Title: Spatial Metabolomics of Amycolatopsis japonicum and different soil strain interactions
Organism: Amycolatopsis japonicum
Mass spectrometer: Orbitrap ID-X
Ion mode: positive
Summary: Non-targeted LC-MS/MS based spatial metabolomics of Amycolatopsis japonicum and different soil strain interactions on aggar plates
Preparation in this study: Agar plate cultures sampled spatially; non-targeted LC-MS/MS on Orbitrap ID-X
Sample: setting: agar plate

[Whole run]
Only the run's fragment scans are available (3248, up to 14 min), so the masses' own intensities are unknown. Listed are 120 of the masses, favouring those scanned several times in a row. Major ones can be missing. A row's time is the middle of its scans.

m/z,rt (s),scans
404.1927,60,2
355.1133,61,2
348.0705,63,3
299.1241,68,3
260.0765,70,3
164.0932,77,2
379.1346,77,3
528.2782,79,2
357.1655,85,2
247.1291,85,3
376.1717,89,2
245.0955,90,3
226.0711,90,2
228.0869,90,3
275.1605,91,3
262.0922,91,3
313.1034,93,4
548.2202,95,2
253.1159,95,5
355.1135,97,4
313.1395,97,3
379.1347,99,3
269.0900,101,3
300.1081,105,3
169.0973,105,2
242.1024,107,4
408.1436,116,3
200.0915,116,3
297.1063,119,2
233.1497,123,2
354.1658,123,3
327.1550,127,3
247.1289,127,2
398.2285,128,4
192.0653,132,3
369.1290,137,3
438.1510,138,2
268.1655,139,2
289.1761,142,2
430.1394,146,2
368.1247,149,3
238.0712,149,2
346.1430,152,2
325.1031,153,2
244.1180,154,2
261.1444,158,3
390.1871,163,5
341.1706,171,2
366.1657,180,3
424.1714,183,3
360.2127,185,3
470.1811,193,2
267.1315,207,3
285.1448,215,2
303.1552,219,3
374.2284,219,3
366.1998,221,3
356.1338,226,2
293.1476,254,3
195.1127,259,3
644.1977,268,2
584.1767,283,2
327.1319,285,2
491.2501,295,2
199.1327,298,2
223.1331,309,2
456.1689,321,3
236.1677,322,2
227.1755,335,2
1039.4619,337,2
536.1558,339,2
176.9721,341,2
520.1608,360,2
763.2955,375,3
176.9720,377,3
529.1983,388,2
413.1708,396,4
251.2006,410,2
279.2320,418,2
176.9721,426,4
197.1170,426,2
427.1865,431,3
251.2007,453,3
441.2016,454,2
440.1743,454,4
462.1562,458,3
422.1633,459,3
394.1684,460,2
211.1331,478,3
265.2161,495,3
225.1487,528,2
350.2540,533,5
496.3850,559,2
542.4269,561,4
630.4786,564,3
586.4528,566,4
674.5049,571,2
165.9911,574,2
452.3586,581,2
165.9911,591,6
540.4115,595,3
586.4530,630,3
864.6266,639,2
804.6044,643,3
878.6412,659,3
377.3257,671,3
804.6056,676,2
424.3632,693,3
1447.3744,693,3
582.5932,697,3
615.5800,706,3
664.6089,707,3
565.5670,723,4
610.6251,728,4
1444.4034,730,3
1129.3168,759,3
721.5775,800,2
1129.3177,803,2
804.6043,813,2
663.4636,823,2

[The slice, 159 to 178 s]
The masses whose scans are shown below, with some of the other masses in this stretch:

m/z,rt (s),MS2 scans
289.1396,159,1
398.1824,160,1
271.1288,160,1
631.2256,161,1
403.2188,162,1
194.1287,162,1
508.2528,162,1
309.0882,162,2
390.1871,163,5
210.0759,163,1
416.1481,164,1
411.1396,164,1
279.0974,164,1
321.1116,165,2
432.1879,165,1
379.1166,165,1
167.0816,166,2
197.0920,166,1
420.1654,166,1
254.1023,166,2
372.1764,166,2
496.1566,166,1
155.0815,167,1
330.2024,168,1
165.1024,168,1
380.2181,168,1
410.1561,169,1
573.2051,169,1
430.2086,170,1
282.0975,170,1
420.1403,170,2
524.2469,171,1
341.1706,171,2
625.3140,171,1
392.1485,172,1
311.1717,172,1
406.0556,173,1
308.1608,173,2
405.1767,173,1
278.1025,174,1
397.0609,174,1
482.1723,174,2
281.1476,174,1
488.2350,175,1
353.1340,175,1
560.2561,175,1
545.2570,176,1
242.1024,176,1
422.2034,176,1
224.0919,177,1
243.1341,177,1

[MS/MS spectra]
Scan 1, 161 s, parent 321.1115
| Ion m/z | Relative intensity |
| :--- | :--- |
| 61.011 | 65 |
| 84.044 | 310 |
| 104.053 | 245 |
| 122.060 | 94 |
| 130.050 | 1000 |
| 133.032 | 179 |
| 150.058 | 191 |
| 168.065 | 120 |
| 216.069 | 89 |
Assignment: Ion C12H21N2O6S+, likely [M+H]+ of C12H20N2O6S; structure open. (p = 1.00). Class: Carboxylic acids and derivatives.
Annotated peaks: 216.069 C9H14NO3S+ (C3H7NO3 lost); 168.065 C8H10NO3+ (C4H11NO3S lost); 150.058 C5H12NO2S+ (C7H9NO4 lost); 133.032 C5H9O2S+ (C7H12N2O4 lost); 130.050 C5H8NO3+ (C7H13NO3S lost); 122.060 C7H8NO+ (C5H13NO5S lost); 104.053 C4H10NS+; 84.044 C4H6NO+; 61.011 C2H5S+
Candidates for C12H20N2O6S [M+H]+, with the chance of each: CSCCC(NC(=O)CCC(NC(C)=O)C(=O)O)C(=O)O (in silico) 0.22; other 0.78

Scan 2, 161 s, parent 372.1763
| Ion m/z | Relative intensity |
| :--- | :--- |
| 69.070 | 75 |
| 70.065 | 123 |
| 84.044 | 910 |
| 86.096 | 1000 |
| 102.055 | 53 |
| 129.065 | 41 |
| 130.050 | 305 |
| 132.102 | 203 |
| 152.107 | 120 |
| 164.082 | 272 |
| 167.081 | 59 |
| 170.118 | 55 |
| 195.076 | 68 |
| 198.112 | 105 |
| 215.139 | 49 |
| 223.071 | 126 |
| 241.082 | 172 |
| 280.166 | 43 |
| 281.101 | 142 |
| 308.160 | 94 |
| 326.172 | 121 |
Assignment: Composition C16H26N3O7+; not identified further. (p = 0.97).
Annotated peaks: 308.160 C15H22N3O4+ (CH2O2 + H2O lost); 281.101 C14H17O6+ (C2H9N3O lost); 280.166 C14H22N3O3+ (C2H4O4 lost); 241.082 C10H13N2O5+ (C6H13NO2 lost); 223.071 C10H11N2O4+ (C6H15NO3 lost); 215.139 C10H19N2O3+ (C6H7NO4 lost); 198.112 C10H16NO3+ (C6H10N2O4 lost); 195.076 C9H11N2O3+ (C7H15NO4 lost); 170.118 C9H16NO2+; 167.081 C8H11N2O2+; 164.082 C8H10N3O+; 152.107 C9H14NO+; 132.102 C6H14NO2+; 130.050 C5H8NO3+; 129.065 C5H9N2O2+; 102.055 C4H8NO2+; 86.096 C5H12N+; 84.044 C4H6NO+; 70.065 C4H8N+; 69.070 C5H9+

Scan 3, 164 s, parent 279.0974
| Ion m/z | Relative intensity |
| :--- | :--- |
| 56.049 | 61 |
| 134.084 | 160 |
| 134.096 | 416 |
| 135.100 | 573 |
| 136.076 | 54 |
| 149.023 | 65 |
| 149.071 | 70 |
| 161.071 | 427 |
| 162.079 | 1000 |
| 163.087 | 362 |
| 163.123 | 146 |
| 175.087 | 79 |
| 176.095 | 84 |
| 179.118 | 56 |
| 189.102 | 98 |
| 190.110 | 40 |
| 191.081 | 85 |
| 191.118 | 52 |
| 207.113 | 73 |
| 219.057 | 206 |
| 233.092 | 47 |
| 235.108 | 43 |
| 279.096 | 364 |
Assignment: Ion formula probably C13H15N2O5+. (p = 0.78).
Annotated peaks: 279.096 precursor; 235.108 C12H15N2O3+ (CO2 lost); 233.092 C12H13N2O3+ (CH2O2 lost); 207.113 C11H15N2O2+ (C2O3 lost); 191.118 C11H15N2O+ (C2O4 lost); 191.081 C10H11N2O2+ (C3H4O3 lost); 189.102 C11H13N2O+ (C2H2O4 lost); 179.118 C10H15N2O+ (C3O4 lost); 175.087 C10H11N2O+ (C3H4O4 lost); 163.123 C10H15N2+ (C3O5 lost); 163.087 C9H11N2O+ (C4H4O4 lost); 162.079 C9H10N2O+•; 161.071 C9H9N2O+ (C4H6O4 lost); 149.071 C8H9N2O+ (C5H6O4 lost); 149.023 C8H5O3+ (C5H10N2O2 lost); 136.076 C8H10NO+ (C5H5NO4 lost); 134.096 C9H12N+ (C4H3NO5 lost); 134.084 C8H10N2+•; 56.049 C3H6N+

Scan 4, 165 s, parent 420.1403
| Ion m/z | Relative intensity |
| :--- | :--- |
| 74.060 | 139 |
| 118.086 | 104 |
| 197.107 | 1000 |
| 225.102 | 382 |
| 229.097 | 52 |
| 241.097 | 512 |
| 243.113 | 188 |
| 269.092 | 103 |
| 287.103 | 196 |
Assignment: Ranked ion formulas (unconfirmed): C19H22N3O8+, score 0.88. The first would be C19H21N3O8 as [M+H]+. Under C19H22N3O8+: assigned ions: 287.103 C15H15N2O4+, 269.092 C15H13N2O3+, 243.113 C14H15N2O2+, 241.097 C14H13N2O2+, 229.097 C13H13N2O2+, 225.102 C14H13N2O+, 197.107 C13H13N2+, 118.086 C5H12NO2+, 74.060 C3H8NO+. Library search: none.

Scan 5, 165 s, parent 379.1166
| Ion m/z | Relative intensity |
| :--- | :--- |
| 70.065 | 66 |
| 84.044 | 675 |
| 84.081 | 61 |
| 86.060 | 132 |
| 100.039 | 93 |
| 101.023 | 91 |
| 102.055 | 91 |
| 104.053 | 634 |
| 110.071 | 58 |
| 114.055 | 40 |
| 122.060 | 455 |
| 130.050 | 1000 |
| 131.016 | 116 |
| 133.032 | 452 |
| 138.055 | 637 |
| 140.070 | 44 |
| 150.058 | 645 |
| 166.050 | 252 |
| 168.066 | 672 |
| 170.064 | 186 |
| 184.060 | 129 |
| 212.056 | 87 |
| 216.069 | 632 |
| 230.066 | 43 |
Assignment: Ion C14H23N2O8S+, likely [M+H]+ of C14H22N2O8S; structure open. (p = 0.99).
Annotated peaks: 230.066 C9H12NO6+ (C5H11NO2S lost); 216.069 C9H14NO3S+ (C5H9NO5 lost); 184.060 C8H10NO4+ (C6H13NO4S lost); 170.064 C8H12NOS+; 168.066 C8H10NO3+; 166.050 C8H8NO3+; 150.058 C5H12NO2S+; 140.070 C7H10NO2+; 138.055 C7H8NO2+; 133.032 C5H9O2S+; 131.016 C5H7O2S+; 130.050 C5H8NO3+; 122.060 C7H8NO+; 114.055 C5H8NO2+; 104.053 C4H10NS+; 102.055 C4H8NO2+; 101.023 C4H5O3+; 100.039 C4H6NO2+; 86.060 C4H8NO+; 84.081 C5H10N+; 84.044 C4H6NO+; 70.065 C4H8N+
Candidates for C14H22N2O8S [M+H]+, with the chance of each: CSCCC(NC(=O)CCC(NC(=O)CCC(=O)O)C(=O)O)C(=O)O (in silico) 0.21; other 0.79

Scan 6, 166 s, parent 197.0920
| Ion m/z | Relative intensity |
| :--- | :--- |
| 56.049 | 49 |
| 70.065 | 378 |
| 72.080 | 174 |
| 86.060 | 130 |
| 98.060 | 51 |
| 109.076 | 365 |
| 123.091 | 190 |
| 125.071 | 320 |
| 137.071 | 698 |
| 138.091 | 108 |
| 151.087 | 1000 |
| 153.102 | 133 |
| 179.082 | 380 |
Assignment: Composition C9H13N2O3+; not identified further. (p = 0.99).
Annotated peaks: 179.082 C9H11N2O2+ (H2O lost); 153.102 C8H13N2O+ (CO2 lost); 151.087 C8H11N2O+ (CH2O2 lost); 138.091 C8H12NO+ (CHNO2 lost); 137.071 C7H9N2O+ (C2H4O2 lost); 125.071 C6H9N2O+ (C3H4O2 lost); 123.091 C7H11N2+ (C2H2O3 lost); 109.076 C6H9N2+ (C3H4O3 lost); 98.060 C5H8NO+ (C4H5NO2 lost); 86.060 C4H8NO+ (C5H5NO2 lost); 72.080 C4H10N+ (C5H3NO3 lost); 70.065 C4H8N+ (C5H5NO3 lost); 56.049 C3H6N+ (C6H7NO3 lost)

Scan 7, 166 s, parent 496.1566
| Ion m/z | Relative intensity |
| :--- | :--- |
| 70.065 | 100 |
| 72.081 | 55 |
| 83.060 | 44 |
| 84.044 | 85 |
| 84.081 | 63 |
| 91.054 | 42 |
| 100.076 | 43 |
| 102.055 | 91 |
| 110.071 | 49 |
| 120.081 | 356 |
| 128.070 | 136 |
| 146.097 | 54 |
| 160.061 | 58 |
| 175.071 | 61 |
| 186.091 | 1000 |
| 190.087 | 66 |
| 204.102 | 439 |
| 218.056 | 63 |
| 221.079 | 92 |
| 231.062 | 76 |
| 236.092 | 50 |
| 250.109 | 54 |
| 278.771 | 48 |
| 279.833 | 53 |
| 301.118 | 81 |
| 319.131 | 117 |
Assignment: Fragments with one fitting formula: 128.070 C6H10NO2+, 120.081 C8H10N+, 102.055 C4H8NO2+, 84.081 C5H10N+, 84.044 C4H6NO+, 72.081 C4H10N+, 70.065 C4H8N+. Commonly read as 120.081 (phenylalanine immonium), though other structures fit. No formula scored well. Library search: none.

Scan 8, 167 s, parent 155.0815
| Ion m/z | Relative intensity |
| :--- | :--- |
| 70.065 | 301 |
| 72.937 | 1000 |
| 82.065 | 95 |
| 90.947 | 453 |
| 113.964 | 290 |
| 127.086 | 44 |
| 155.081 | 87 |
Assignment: Composition C7H11N2O2+; not identified further. May be an in-source fragment. Much of the strong signal is not assigned to this ion.

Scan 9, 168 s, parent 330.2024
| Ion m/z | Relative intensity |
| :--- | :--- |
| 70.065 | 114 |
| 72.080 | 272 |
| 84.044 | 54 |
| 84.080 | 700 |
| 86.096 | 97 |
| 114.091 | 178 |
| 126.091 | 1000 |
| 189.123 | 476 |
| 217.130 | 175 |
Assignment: Ion C15H28N3O5+, likely [M+H]+ of C15H27N3O5; structure open. (p = 0.99). Class: Carboxylic acids and derivatives.
Annotated peaks: 189.123 C8H17N2O3+ (C7H11NO2 lost); 126.091 C7H12NO+; 114.091 C6H12NO+; 86.096 C5H12N+; 84.080 C5H10N+; 84.044 C4H6NO+; 72.080 C4H10N+; 70.065 C4H8N+
Candidates for C15H27N3O5 [M+H]+, with the chance of each: CC(=O)NCCCCC(NC(=O)C(NC(C)=O)C(C)C)C(=O)O (in silico) 0.10; other 0.90

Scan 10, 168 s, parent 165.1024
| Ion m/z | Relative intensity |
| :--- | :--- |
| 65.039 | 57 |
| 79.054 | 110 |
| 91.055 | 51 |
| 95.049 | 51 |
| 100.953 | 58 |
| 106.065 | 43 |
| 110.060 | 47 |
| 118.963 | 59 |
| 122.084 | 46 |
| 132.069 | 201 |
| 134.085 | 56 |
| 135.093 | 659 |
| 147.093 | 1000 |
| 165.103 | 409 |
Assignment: Ion formula probably C9H13N2O+. May be an in-source fragment.

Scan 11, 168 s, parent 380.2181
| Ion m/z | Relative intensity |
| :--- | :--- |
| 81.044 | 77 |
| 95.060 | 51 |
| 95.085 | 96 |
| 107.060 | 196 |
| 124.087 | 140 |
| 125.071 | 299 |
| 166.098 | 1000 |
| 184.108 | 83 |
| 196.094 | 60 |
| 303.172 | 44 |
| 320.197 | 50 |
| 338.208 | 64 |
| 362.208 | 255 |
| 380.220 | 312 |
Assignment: Ion C19H30N3O5+, likely [M+H]+ of C19H29N3O5; structure open. (p = 0.87).
Annotated peaks: 380.220 precursor; 320.197 C17H26N3O3+ (C2H4O2 lost); 184.108 C8H14N3O2+ (C11H16O3 lost); 166.098 C8H12N3O+; 125.071 C6H9N2O+; 124.087 C6H10N3+; 107.060 C6H7N2+; 95.085 C7H11+; 95.060 C5H7N2+; 81.044 C4H5N2+

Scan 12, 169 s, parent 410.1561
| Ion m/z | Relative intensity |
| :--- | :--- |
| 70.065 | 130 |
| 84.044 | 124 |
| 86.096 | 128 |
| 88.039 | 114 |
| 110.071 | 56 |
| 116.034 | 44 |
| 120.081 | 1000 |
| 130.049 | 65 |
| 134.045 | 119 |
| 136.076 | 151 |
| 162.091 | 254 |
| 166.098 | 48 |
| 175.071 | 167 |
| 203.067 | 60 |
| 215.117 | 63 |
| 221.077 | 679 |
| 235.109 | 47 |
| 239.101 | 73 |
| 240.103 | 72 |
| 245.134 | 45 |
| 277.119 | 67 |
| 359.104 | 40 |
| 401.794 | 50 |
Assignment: Ion formula probably C18H24N3O8+. (p = 0.70).
Annotated peaks: 221.077 C7H13N2O6+ (C11H11NO2 lost); 203.067 C7H11N2O5+; 175.071 C6H11N2O4+; 162.091 C10H12NO+; 136.076 C8H10NO+; 134.045 C4H8NO4+; 130.049 C5H8NO3+; 120.081 C8H10N+; 116.034 C4H6NO3+; 110.071 C5H8N3+; 88.039 C3H6NO2+; 86.096 C5H12N+; 84.044 C4H6NO+; 70.065 C4H8N+
Candidates for C18H23N3O8 [M+H]+, with the chance of each: Phe-Glu-Asp, NC(Cc1ccccc1)C(=O)NC(CCC(=O)O)C(=O)NC(CC(=O)O)C(=O)O 0.07; CC(=O)NC(Cc1ccccc1)C(=O)NC(CO)C(=O)NC(CC(=O)O)C(=O)O (in silico) 0.03; other 0.90

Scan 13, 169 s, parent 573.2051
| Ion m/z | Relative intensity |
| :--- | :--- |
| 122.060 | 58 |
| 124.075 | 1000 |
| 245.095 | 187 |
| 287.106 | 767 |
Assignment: The ion at 287.106 would be the monomer if this is a proton-bound dimer. Fragments with one fitting formula: 124.075 C7H10NO+, 122.060 C7H8NO+. Ranked ion formulas (unconfirmed): C32H33N2O6S+, score 0.19. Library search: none.

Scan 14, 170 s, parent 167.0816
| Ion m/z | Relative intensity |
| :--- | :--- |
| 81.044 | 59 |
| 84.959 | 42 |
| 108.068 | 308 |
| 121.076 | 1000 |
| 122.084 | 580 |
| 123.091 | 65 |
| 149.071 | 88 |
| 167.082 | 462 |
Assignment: Ion C8H11N2O2+, likely [M+H]+ of C8H10N2O2; structure open. (p = 0.99).
Annotated peaks: 167.082 precursor; 149.071 C8H9N2O+ (H2O lost); 123.091 C7H11N2+ (CO2 lost); 122.084 C7H10N2+•; 121.076 C7H9N2+ (CH2O2 lost); 108.068 C6H8N2+•; 81.044 C4H5N2+ (C4H6O2 lost)

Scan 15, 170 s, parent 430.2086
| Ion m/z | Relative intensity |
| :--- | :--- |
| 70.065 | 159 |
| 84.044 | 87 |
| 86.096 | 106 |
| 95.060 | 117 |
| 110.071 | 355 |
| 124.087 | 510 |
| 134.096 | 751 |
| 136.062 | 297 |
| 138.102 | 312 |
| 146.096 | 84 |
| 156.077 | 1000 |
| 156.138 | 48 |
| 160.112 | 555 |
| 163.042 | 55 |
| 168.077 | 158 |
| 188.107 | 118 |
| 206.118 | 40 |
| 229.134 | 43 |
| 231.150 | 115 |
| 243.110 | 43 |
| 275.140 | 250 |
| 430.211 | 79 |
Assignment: Ranked ion formulas (unconfirmed): C21H28N5O5+, score 0.76. The first would be C21H27N5O5 as [M+H]+. Under C21H28N5O5+: assigned product ions: 231.150 C14H19N2O+, 229.134 C14H17N2O+, 206.118 C12H16NO2+, 188.107 C12H14NO+, 168.077 C7H10N3O2+, 160.112 C11H14N+, 156.138 C9H18NO+, 156.077 C6H10N3O2+, 146.096 C10H12N+, 138.102 C7H12N3+, 136.062 C5H6N5+, 134.096 C9H12N+, 124.087 C6H10N3+, 110.071 C5H8N3+, 95.060 C5H7N2+, 86.096 C5H12N+, 84.044 C4H6NO+, 70.065 C4H8N+. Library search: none.

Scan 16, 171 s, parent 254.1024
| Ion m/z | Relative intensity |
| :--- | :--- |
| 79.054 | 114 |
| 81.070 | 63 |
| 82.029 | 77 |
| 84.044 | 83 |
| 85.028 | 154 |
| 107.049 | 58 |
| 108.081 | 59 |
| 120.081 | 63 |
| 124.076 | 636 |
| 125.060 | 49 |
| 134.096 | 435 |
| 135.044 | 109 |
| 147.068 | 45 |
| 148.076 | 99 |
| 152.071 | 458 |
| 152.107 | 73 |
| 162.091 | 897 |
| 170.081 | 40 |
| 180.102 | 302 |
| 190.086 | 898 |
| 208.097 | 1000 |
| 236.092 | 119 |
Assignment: Composition C12H16NO5+; not identified further. (p = 1.00).
Annotated peaks: 236.092 C12H14NO4+ (H2O lost); 208.097 C11H14NO3+ (CH2O2 lost); 190.086 C11H12NO2+ (CH2O2 + H2O lost); 180.102 C10H14NO2+ (C2H2O3 lost); 170.081 C8H12NO3+ (C4H4O2 lost); 162.091 C10H12NO+ (C2H4O4 lost); 152.107 C9H14NO+ (C3H2O4 lost); 152.071 C8H10NO2+ (C4H6O3 lost); 148.076 C9H10NO+ (C3H6O4 lost); 135.044 C8H7O2+ (C4H9NO3 lost); 134.096 C9H12N+ (C3H4O5 lost); 125.060 C7H9O2+ (C5H7NO3 lost); 124.076 C7H10NO+ (C5H6O4 lost); 120.081 C8H10N+ (C4H6O5 lost); 108.081 C7H10N+ (C5H6O5 lost); 107.049 C7H7O+ (C5H9NO4 lost); 85.028 C4H5O2+ (C8H11NO3 lost); 84.044 C4H6NO+ (C8H10O4 lost); 82.029 C4H4NO+ (C8H12O4 lost); 81.070 C6H9+ (C6H7NO5 lost); 79.054 C6H7+ (C6H9NO5 lost)

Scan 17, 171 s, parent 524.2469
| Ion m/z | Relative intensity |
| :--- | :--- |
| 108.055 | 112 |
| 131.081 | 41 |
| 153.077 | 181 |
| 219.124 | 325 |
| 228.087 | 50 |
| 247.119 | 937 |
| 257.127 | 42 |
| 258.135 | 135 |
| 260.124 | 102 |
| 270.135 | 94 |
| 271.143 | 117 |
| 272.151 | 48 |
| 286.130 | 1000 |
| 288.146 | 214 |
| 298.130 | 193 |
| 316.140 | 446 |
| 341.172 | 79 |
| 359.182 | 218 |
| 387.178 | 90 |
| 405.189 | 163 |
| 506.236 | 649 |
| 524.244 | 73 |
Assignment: Precursor loses H2O to 506.236. Fragments with one fitting formula: 153.077 C6H9N4O+, 108.055 C5H6N3+. No formula scored well. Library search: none.

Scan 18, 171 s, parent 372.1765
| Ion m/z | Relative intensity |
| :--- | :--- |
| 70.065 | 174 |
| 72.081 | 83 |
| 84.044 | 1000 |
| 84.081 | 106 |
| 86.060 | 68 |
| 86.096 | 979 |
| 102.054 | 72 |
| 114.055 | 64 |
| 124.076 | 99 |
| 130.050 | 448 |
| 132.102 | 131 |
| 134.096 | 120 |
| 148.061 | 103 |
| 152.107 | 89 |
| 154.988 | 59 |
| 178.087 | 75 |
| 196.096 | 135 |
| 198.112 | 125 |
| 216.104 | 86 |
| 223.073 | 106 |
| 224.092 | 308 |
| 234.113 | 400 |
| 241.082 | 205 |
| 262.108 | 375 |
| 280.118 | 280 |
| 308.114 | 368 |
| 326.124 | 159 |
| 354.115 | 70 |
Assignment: Ion formula probably C16H26N3O7+. (p = 0.63).
Annotated peaks: 326.124 C15H20NO7+ (CH6N2 lost); 280.118 C14H18NO5+ (C2H8N2O2 lost); 262.108 C14H16NO4+; 241.082 C10H13N2O5+ (C6H13NO2 lost); 234.113 C13H16NO3+ (C3H10N2O4 lost); 224.092 C11H14NO4+ (C5H12N2O3 lost); 198.112 C10H16NO3+ (C6H10N2O4 lost); 196.096 C10H14NO3+ (C6H12N2O4 lost); 152.107 C9H14NO+; 148.061 C5H10NO4+; 134.096 C9H12N+; 132.102 C6H14NO2+; 130.050 C5H8NO3+; 124.076 C7H10NO+; 114.055 C5H8NO2+; 102.054 C4H8NO2+; 86.096 C5H12N+; 86.060 C4H8NO+; 84.081 C5H10N+; 84.044 C4H6NO+; 72.081 C4H10N+; 70.065 C4H8N+

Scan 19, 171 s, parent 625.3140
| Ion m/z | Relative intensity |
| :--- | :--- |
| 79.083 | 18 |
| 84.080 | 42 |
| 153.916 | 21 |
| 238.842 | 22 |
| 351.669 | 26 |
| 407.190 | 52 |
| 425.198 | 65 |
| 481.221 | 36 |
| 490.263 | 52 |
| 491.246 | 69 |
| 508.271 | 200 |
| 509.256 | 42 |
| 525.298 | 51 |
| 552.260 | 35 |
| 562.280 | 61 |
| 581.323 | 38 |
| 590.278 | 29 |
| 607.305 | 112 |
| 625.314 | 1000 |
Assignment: Precursor loses CO2 to 581.323. Fragments with one fitting formula: 84.080 C5H10N+. Commonly read as 84.080 (lysine or pipecolate immonium), though other structures fit. No formula scored well. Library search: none.

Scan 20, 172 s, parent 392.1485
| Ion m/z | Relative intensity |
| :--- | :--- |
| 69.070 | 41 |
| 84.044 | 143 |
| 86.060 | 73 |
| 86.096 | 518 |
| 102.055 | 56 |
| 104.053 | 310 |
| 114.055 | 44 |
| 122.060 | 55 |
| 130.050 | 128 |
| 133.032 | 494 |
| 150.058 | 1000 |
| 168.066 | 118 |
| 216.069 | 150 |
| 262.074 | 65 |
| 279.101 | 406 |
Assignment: Ion C15H26N3O7S+, likely [M+H]+ of C15H25N3O7S; structure open. (p = 0.95).
Annotated peaks: 279.101 C10H19N2O5S+ (C5H7NO2 lost); 262.074 C10H16NO5S+ (C5H10N2O2 lost); 216.069 C9H14NO3S+ (C6H12N2O4 lost); 168.066 C8H10NO3+; 150.058 C5H12NO2S+; 133.032 C5H9O2S+; 130.050 C5H8NO3+; 122.060 C7H8NO+; 114.055 C5H8NO2+; 104.053 C4H10NS+; 102.055 C4H8NO2+; 86.096 C5H12N+; 86.060 C4H8NO+; 84.044 C4H6NO+; 69.070 C5H9+
Candidates for C15H25N3O7S [M+H]+, with the chance of each: CSCCC(NC(=O)CCC(NC(=O)C(C)NC(C)=O)C(=O)O)C(=O)O (in silico) 0.16; other 0.84

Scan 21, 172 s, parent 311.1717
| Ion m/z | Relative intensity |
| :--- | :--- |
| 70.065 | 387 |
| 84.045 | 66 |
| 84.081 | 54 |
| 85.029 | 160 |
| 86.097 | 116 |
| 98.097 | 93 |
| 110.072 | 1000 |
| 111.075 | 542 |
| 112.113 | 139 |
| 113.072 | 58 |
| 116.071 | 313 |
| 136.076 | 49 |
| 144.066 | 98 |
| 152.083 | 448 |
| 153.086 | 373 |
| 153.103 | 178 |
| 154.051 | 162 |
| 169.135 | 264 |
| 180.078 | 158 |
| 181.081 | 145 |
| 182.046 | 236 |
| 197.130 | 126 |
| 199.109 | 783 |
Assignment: Ion C14H23N4O4+, likely [M+H]+ of C14H22N4O4; structure open. (p = 0.86).
Annotated peaks: 199.109 C12H13N3+•; 180.078 C10H12O3+•; 153.086 C4H13N2O4+ (C10H10N2 lost); 152.083 C9H12O2+•; 144.066 C6H10NO3+ (C8H13N3O lost); 136.076 C8H10NO+ (C6H13N3O3 lost); 116.071 C5H10NO2+ (C9H13N3O2 lost); 113.072 C5H9N2O+ (C9H14N2O3 lost); 112.113 C7H14N+ (C7H9N3O4 lost); 110.072 C5H8N3+; 98.097 C6H12N+; 86.097 C5H12N+; 85.029 C4H5O2+; 84.081 C5H10N+; 84.045 C4H6NO+; 70.065 C4H8N+

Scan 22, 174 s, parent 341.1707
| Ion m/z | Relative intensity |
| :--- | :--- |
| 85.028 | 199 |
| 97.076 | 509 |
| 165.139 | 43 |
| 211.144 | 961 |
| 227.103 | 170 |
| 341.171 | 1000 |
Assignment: Composition C16H25N2O6+; not identified further. (p = 0.99). Class: Carboxylic acids and derivatives.
Annotated peaks: 341.171 precursor; 227.103 C10H15N2O4+ (C6H10O2 lost); 211.144 C11H19N2O2+ (C5H6O4 lost); 165.139 C10H17N2+ (C6H8O6 lost); 97.076 C5H9N2+; 85.028 C4H5O2+

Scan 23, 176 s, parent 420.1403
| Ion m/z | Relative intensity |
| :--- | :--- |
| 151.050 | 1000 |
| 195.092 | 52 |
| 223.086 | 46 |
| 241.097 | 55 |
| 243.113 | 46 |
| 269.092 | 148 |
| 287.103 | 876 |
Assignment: Ranked ion formulas (unconfirmed): C19H22N3O8+, score 0.80. The first would be C19H21N3O8 as [M+H]+. Under C19H22N3O8+: peaks explained: 287.103 C15H15N2O4+, 269.092 C15H13N2O3+, 243.113 C14H15N2O2+, 241.097 C14H13N2O2+, 223.086 C14H11N2O+, 195.092 C13H11N2+, 151.050 C7H7N2O2+. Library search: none.

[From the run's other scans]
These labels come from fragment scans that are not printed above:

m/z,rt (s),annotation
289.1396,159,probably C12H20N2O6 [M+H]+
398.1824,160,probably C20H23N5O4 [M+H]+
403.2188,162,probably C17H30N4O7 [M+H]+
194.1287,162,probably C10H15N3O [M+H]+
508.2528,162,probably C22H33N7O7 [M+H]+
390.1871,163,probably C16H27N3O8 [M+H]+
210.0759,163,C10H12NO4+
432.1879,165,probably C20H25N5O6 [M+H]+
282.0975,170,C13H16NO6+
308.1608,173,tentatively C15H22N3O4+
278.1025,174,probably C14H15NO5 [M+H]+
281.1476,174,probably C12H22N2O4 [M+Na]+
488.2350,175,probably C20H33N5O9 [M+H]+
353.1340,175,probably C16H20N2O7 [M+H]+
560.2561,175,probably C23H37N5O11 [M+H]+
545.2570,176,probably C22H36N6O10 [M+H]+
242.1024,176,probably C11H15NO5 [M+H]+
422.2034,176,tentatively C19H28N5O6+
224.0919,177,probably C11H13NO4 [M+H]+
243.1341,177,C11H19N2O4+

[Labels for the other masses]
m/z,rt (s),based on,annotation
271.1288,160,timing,probably [M+H-H2O]+ of the molecule that gives 289.1396 (C12H20N2O6)
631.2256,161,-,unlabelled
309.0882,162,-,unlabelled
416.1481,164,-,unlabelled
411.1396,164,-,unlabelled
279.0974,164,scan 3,tentatively C13H15N2O5+
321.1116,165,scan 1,probably C12H20N2O6S [M+H]+
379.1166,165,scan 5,probably C14H22N2O8S [M+H]+
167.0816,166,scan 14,probably C8H10N2O2 [M+H]+
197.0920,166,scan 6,C9H13N2O3+
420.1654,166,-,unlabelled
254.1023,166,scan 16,C12H16NO5+
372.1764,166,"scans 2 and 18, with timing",probably [M+H-H2O]+ of the molecule that gives 390.1871 (C16H27N3O8)
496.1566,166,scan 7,unlabelled
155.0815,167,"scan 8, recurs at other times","probably C7H11N2O2+ (the spectrum may be mixed) (perhaps background, or a peak's tail)"
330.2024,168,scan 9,probably C15H27N3O5 [M+H]+
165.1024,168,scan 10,tentatively C9H13N2O+
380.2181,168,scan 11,probably C19H29N3O5 [M+H]+
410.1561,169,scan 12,tentatively C18H24N3O8+
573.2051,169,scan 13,unlabelled
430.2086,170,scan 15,unlabelled
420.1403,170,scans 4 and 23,unlabelled
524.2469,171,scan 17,unlabelled
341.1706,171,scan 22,C16H25N2O6+
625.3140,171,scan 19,unlabelled
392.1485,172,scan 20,probably C15H25N3O7S [M+H]+
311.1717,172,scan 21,probably C14H22N4O4 [M+H]+
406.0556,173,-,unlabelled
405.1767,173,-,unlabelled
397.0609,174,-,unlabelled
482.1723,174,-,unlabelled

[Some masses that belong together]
- At 159 s, 2 masses probably come from one molecule, C12H20N2O6: 289.1396 [M+H]+ and 271.1288 [M+H-H2O]+.
- At 163 s, 2 masses probably come from one molecule, C16H27N3O8: 390.1871 [M+H]+ and 372.1764 [M+H-H2O]+.